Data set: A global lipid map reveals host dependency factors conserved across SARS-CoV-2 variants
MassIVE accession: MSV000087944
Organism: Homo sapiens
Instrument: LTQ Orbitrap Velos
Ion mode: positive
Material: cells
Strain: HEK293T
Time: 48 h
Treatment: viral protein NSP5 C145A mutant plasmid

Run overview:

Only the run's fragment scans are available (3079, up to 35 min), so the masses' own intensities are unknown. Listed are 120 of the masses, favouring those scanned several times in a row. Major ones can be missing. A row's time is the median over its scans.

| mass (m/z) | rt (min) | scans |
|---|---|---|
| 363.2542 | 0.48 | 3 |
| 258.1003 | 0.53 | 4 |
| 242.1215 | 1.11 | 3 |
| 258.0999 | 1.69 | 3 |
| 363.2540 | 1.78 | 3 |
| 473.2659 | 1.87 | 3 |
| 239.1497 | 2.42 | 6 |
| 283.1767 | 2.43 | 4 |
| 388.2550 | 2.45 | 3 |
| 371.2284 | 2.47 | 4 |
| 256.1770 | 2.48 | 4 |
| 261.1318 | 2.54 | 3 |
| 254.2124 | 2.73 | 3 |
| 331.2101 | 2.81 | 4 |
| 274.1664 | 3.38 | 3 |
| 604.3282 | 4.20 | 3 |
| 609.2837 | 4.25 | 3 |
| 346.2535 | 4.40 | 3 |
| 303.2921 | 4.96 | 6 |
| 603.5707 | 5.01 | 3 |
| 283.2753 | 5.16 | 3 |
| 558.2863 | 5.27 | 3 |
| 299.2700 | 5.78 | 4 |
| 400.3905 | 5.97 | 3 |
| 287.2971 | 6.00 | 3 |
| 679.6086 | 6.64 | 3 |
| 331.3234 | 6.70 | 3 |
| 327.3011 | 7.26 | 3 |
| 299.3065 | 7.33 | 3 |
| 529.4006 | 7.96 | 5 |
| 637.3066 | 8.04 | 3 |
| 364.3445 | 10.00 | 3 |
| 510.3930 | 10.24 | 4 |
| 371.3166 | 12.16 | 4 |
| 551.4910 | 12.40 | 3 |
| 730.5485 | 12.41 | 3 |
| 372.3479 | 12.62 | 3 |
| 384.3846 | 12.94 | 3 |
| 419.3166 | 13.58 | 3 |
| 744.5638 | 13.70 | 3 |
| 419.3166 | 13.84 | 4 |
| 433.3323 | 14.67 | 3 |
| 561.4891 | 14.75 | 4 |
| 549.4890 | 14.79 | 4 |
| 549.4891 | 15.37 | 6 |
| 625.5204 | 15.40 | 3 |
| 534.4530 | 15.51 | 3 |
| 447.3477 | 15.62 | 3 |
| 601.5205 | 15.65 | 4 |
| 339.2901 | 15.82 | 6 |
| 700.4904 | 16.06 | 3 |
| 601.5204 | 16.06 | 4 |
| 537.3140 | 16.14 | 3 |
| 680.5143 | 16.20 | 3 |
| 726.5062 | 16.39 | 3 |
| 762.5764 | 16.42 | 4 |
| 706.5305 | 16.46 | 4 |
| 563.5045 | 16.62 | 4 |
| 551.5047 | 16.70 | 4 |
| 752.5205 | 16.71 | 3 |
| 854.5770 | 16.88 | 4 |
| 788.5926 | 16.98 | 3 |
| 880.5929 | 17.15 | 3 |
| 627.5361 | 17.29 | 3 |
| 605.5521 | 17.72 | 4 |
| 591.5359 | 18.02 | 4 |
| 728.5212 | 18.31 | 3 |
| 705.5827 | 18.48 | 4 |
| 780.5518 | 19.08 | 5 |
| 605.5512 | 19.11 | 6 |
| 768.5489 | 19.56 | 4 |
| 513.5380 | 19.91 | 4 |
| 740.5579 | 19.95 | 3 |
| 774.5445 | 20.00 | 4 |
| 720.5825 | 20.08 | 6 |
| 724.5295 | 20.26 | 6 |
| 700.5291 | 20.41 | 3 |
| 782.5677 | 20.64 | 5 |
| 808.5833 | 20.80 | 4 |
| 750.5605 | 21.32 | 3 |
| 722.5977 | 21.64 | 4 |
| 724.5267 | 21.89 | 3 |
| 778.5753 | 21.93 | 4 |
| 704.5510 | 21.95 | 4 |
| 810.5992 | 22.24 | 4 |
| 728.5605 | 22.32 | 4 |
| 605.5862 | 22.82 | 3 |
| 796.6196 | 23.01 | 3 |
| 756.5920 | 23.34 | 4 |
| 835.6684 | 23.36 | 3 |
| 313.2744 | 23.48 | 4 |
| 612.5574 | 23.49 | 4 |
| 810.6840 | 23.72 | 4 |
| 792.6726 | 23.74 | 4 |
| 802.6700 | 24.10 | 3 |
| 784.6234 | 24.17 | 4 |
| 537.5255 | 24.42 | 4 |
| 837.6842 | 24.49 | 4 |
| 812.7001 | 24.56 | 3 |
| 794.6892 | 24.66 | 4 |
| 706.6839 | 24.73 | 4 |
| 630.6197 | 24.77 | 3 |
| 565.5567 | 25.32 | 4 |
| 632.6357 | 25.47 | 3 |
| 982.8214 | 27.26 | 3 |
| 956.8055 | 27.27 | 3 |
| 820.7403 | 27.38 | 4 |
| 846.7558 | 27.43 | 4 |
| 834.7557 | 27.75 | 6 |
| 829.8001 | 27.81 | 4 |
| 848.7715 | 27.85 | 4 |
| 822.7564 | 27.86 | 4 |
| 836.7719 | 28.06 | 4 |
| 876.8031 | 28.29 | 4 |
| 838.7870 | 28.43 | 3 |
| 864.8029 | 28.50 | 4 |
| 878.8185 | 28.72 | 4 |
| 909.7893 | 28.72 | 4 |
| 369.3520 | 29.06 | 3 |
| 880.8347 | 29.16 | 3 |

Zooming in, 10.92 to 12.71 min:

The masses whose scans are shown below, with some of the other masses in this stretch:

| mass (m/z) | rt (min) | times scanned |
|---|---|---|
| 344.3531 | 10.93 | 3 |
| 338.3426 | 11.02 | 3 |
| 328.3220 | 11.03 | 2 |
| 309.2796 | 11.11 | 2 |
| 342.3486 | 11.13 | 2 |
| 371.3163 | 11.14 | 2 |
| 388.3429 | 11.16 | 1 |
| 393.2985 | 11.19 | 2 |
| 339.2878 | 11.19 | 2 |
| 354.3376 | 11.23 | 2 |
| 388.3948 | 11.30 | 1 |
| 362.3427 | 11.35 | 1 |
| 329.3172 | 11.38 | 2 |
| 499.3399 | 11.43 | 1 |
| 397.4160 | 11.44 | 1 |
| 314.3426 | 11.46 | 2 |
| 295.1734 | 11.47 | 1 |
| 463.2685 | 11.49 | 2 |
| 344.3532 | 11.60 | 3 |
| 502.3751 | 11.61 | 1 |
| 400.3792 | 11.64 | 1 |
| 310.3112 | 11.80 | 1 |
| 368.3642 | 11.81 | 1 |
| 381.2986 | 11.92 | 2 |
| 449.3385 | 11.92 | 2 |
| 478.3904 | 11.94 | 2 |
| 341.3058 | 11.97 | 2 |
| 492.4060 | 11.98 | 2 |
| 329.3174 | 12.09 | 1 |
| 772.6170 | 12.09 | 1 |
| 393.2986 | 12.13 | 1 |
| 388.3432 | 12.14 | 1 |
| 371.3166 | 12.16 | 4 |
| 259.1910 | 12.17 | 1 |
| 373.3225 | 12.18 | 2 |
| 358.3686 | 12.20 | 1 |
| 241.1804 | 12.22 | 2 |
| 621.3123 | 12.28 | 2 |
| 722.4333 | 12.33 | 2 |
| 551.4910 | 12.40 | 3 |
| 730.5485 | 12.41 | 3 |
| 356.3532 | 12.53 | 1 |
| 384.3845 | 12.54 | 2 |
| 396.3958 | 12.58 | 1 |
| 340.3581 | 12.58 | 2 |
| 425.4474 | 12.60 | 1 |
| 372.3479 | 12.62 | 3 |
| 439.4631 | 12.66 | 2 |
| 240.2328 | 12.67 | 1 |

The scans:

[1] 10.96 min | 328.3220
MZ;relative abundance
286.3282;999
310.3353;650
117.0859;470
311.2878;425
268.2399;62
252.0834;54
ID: Best ion formula, uncertain: C20H42NO2+. Some main peaks are unassigned, so the spectrum may be mixed.

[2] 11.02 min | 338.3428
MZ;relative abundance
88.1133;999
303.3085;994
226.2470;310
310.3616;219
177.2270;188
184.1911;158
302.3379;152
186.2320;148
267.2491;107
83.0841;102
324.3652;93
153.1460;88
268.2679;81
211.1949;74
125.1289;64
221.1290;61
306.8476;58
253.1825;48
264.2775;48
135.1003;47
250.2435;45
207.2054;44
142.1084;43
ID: Best ion formula, uncertain: C22H44NO+. A better scan would help confirm this.

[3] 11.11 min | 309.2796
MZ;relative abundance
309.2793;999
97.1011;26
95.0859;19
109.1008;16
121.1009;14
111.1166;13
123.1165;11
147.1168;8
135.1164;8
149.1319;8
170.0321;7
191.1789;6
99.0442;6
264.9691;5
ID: The ion is C20H37O2+. (p = 1.00).
Assigned peaks: 309.2793: C20H37O2+ precursor; 149.1319: C11H17+; 147.1168: C11H15+; 135.1164: C10H15+; 123.1165: C9H15+; 121.1009: C9H13+; 111.1166: C8H15+; 109.1008: C8H13+; 99.0442: C5H7O2+; 97.1011: C7H13+; 95.0859: C7H11+

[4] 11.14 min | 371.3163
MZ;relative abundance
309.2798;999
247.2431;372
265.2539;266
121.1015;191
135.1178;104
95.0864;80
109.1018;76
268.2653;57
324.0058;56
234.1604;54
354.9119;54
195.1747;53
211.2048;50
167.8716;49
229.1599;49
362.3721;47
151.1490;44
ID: [M+H]+ of C22H42O4; a weak lead is 2-(2-hydroxyethoxy)ethyl (Z)-octadec-9-enoate, CCCCCCCCC=CCCCCCCCC(=O)OCCOCCO or something close to it. (p = 0.53). Class: Fatty Acyls.
Assigned peaks: 309.2798: C20H37O2+; 265.2539: C18H33O+; 195.1747: C13H23O+; 151.1490: C11H19+; 135.1178: C10H15+; 121.1015: C9H13+; 109.1018: C8H13+; 95.0864: C7H11+

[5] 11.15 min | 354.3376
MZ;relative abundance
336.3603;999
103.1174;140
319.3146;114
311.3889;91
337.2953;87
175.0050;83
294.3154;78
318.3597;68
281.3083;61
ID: Best ion formula, uncertain: C22H44NO2+. Some main peaks are unassigned, so the spectrum may be mixed.

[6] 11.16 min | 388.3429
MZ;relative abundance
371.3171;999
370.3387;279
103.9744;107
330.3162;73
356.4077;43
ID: Appears at about the same time as scan 4, and together they fit one molecule, C22H42O4, as [M+H]+ there and [M+NH4]+ here. The ion is then C22H46NO4+.
Assigned peaks: 371.3171: C22H43O4+
Structure candidates for C22H42O4 [M+NH4]+, most likely first: 0.16 Docosanedioate, O=C(O)CCCCCCCCCCCCCCCCCCCCC(=O)O; 0.06 2-acetyloxyicosanoic acid, CCCCCCCCCCCCCCCCCCC(OC(C)=O)C(=O)O; 0.04 4-octadecoxy-4-oxobutanoic acid, CCCCCCCCCCCCCCCCCCOC(=O)CCC(=O)O; 0.74 something else

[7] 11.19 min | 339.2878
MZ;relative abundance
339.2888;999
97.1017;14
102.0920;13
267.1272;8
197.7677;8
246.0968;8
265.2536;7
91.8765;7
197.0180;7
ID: Best ion formula, uncertain: C19H40NaO3+. Another ion of the same compound would help confirm this.

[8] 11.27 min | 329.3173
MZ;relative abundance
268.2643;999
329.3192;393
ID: The ion is C19H41N2O2+. (p = 0.93).
Assigned peaks: 329.3192: C19H41N2O2+ precursor; 268.2643: C17H34NO+
Structure candidates for C19H40N2O2 [M+H]+, most likely first: 0.37 N,N-dimethyl-3-(tetradecanoylamino)propan-1-amine oxide, CCCCCCCCCCCCCC(=O)NCCC[N+](C)(C)[O-]; 0.63 something else

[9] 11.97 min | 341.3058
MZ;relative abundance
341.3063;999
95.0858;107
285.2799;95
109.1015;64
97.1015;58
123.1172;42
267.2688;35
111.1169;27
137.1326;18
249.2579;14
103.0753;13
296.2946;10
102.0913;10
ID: The ion is C21H41O3+. (p = 1.00). Class: Glycerolipids.
Assigned peaks: 341.3063: C21H41O3+ precursor; 285.2799: C18H37O2+; 267.2688: C18H35O+; 249.2579: C18H33+; 137.1326: C10H17+; 123.1172: C9H15+; 111.1169: C8H15+; 109.1015: C8H13+; 103.0753: C5H11O2+; 97.1015: C7H13+; 95.0858: C7H11+

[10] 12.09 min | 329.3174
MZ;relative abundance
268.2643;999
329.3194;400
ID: The ion is C19H41N2O2+. (p = 0.93).
Assigned peaks: 329.3194: C19H41N2O2+ precursor; 268.2643: C17H34NO+
Structure candidates for C19H40N2O2 [M+H]+, most likely first: 0.37 N,N-dimethyl-3-(tetradecanoylamino)propan-1-amine oxide, CCCCCCCCCCCCCC(=O)NCCC[N+](C)(C)[O-]; 0.63 something else

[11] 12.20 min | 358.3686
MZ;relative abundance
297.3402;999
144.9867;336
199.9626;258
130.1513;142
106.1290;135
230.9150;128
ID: The ion is C22H48NO2+. (p = 0.99)

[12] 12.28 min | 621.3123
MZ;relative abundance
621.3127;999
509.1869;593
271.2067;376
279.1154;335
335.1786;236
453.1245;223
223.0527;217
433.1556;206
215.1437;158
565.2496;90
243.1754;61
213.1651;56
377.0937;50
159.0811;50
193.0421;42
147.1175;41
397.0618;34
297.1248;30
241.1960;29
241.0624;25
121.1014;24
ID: C33H51O7P2+; most likely C33H50O7P2 as [M+H]+. No structure assigned. (p = 0.96). Class: Benzene and substituted derivatives.
Assigned peaks: 621.3127: C33H51O7P2+ precursor; 565.2496: C29H43O7P2+; 509.1869: C25H35O7P2+; 453.1245: C21H27O7P2+; 433.1556: C19H31O7P2+; 397.0618: C17H19O7P2+; 377.0937: C15H23O7P2+; 335.1786: C19H28O3P+; 297.1248: C15H22O4P+; 279.1154: C15H20O3P+; 271.2067: C19H27O+; 243.1754: C17H23O+; 241.1960: C18H25+; 241.0624: C11H14O4P+; 223.0527: C11H12O3P+; 215.1437: C15H19O+; 213.1651: C16H21+; 159.0811: C11H11O+; 147.1175: C11H15+; 121.1014: C9H13+

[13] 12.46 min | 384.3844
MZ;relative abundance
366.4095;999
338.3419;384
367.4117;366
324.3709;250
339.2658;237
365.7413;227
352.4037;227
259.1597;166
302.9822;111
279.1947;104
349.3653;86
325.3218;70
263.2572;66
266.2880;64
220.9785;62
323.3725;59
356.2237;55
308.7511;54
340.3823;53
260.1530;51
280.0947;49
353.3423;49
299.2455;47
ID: Best ion formula, uncertain: C24H50NO2+. Some main peaks are unassigned, so the spectrum may be mixed.

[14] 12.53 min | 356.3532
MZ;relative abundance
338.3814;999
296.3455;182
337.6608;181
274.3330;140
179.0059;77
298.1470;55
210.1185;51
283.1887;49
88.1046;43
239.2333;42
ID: The ion is C22H46NO2+. Some main peaks are unassigned, so the spectrum may be mixed.

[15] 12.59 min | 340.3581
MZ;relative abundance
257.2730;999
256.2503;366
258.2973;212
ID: Best ion formula, uncertain: C22H46NO+.

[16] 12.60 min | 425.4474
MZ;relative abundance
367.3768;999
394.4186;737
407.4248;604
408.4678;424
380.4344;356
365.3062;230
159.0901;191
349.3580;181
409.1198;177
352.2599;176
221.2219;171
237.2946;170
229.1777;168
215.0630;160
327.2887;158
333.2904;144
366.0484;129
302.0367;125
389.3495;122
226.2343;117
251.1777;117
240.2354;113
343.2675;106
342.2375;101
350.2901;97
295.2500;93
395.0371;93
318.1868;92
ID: Best ion formula, uncertain: C27H57N2O+. A better scan would help confirm this. Some main peaks are unassigned, so the spectrum may be mixed.

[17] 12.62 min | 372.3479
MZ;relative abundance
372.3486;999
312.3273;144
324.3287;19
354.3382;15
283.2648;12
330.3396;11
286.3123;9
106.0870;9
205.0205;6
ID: The ion is C22H46NO3+. (p = 1.00).
Assigned peaks: 372.3486: C22H46NO3+ precursor; 354.3382: C22H44NO2+; 312.3273: C20H42NO+; 286.3123: C18H40NO+; 283.2648: C18H35O2+; 106.0870: C4H12NO2+
Structure candidates for C22H45NO3 [M+H]+, most likely first: 0.24 N,N-bis(2-hydroxyethyl)octadec-9-en-1-amine oxide, CCCCCCCCC=CCCCCCCCC[N+]([O-])(CCO)CCO; 0.76 something else

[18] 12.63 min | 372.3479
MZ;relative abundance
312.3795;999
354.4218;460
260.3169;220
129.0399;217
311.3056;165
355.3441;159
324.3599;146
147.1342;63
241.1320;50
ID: Best ion formula, uncertain: C22H46NO3+. Some main peaks are unassigned, so the spectrum may be mixed.

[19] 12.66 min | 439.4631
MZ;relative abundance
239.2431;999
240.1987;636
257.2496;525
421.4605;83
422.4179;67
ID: Best ion formula, uncertain: C28H59N2O+. A better scan would help confirm this. Some main peaks are unassigned, so the spectrum may be mixed.

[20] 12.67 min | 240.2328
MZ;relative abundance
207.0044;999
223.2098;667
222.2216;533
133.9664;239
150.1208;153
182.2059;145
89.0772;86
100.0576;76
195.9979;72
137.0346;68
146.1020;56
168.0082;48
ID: Best ion formula, uncertain: C15H30NO+. Some main peaks are unassigned, so the spectrum may be mixed.

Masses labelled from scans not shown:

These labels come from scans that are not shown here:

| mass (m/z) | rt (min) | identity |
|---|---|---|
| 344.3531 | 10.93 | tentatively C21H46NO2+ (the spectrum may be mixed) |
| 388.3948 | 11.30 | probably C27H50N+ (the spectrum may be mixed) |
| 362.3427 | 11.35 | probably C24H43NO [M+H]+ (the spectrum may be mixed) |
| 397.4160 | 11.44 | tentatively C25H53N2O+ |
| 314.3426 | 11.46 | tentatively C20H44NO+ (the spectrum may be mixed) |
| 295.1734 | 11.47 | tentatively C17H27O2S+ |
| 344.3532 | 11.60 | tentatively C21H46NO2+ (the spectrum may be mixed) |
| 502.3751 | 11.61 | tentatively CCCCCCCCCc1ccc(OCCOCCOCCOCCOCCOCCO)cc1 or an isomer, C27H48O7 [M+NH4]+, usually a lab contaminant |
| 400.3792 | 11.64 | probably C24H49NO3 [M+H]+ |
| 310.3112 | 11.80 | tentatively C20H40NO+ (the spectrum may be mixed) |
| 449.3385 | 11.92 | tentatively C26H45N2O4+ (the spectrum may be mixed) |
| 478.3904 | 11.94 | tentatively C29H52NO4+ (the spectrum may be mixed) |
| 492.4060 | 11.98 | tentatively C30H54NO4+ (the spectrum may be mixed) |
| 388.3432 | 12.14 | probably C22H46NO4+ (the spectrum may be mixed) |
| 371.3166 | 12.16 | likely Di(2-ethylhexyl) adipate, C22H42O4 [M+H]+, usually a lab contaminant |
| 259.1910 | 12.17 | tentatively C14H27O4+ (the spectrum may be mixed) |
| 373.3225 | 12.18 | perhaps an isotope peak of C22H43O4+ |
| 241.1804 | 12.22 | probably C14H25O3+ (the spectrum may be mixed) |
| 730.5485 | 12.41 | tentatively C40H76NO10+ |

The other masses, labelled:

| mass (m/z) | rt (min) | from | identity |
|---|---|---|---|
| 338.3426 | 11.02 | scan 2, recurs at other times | tentatively C22H44NO+ (perhaps background, or a peak's tail) |
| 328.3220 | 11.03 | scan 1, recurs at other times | tentatively C20H42NO2+ (the spectrum may be mixed) (perhaps background, or a peak's tail) |
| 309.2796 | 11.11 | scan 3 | C20H37O2+ |
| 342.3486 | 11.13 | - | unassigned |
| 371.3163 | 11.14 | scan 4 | tentatively 2-(2-hydroxyethoxy)ethyl (Z)-octadec-9-enoate or an isomer, C22H42O4 [M+H]+, usually a lab contaminant |
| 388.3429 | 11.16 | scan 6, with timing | probably [M+NH4]+ of the molecule that gives 371.3163 (C22H42O4), usually a lab contaminant |
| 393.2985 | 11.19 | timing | probably [M+Na]+ of the molecule that gives 371.3163 (C22H42O4), usually a lab contaminant |
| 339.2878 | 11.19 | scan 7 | tentatively C19H40NaO3+ |
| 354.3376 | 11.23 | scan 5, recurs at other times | tentatively C22H44NO2+ (the spectrum may be mixed) (perhaps background, or a peak's tail) |
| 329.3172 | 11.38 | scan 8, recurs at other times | C19H41N2O2+ (perhaps background, or a peak's tail) |
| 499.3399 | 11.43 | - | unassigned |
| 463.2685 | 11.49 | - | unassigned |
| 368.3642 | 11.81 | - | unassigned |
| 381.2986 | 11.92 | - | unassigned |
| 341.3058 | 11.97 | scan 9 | C21H41O3+ |
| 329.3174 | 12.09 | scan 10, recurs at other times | C19H41N2O2+ (perhaps background, or a peak's tail) |
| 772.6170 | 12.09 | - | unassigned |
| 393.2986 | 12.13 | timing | probably [M+Na]+ of the molecule that gives 371.3166 (likely Di(2-ethylhexyl) adipate), usually a lab contaminant |
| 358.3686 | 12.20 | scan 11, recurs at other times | C22H48NO2+ (perhaps background, or a peak's tail) |
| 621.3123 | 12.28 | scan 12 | probably C33H50O7P2 [M+H]+ |
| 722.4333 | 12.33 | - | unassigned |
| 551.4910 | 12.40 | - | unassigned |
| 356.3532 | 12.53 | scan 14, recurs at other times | probably C22H46NO2+ (the spectrum may be mixed) (perhaps background, or a peak's tail) |
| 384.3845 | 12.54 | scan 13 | tentatively C24H50NO2+ (the spectrum may be mixed) |
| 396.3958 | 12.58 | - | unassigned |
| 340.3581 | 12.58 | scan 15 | tentatively C22H46NO+ |
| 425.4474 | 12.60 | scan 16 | tentatively C27H57N2O+ (the spectrum may be mixed) |
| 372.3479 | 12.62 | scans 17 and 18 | C22H46NO3+ |
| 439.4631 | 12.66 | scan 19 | tentatively C28H59N2O+ (the spectrum may be mixed) |
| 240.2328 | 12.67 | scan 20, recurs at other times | tentatively C15H30NO+ (the spectrum may be mixed) (perhaps background, or a peak's tail) |

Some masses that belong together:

- At 11.14 min, 3 masses probably come from one molecule, tentatively 2-(2-hydroxyethoxy)ethyl (Z)-octadec-9-enoate or an isomer (C22H42O4), usually a lab contaminant: 371.3163 [M+H]+, 393.2985 [M+Na]+ and 388.3429 [M+NH4]+.
- At 12.16 min, 2 masses probably come from one molecule, likely Di(2-ethylhexyl) adipate (C22H42O4), usually a lab contaminant: 371.3166 [M+H]+ and 393.2986 [M+Na]+.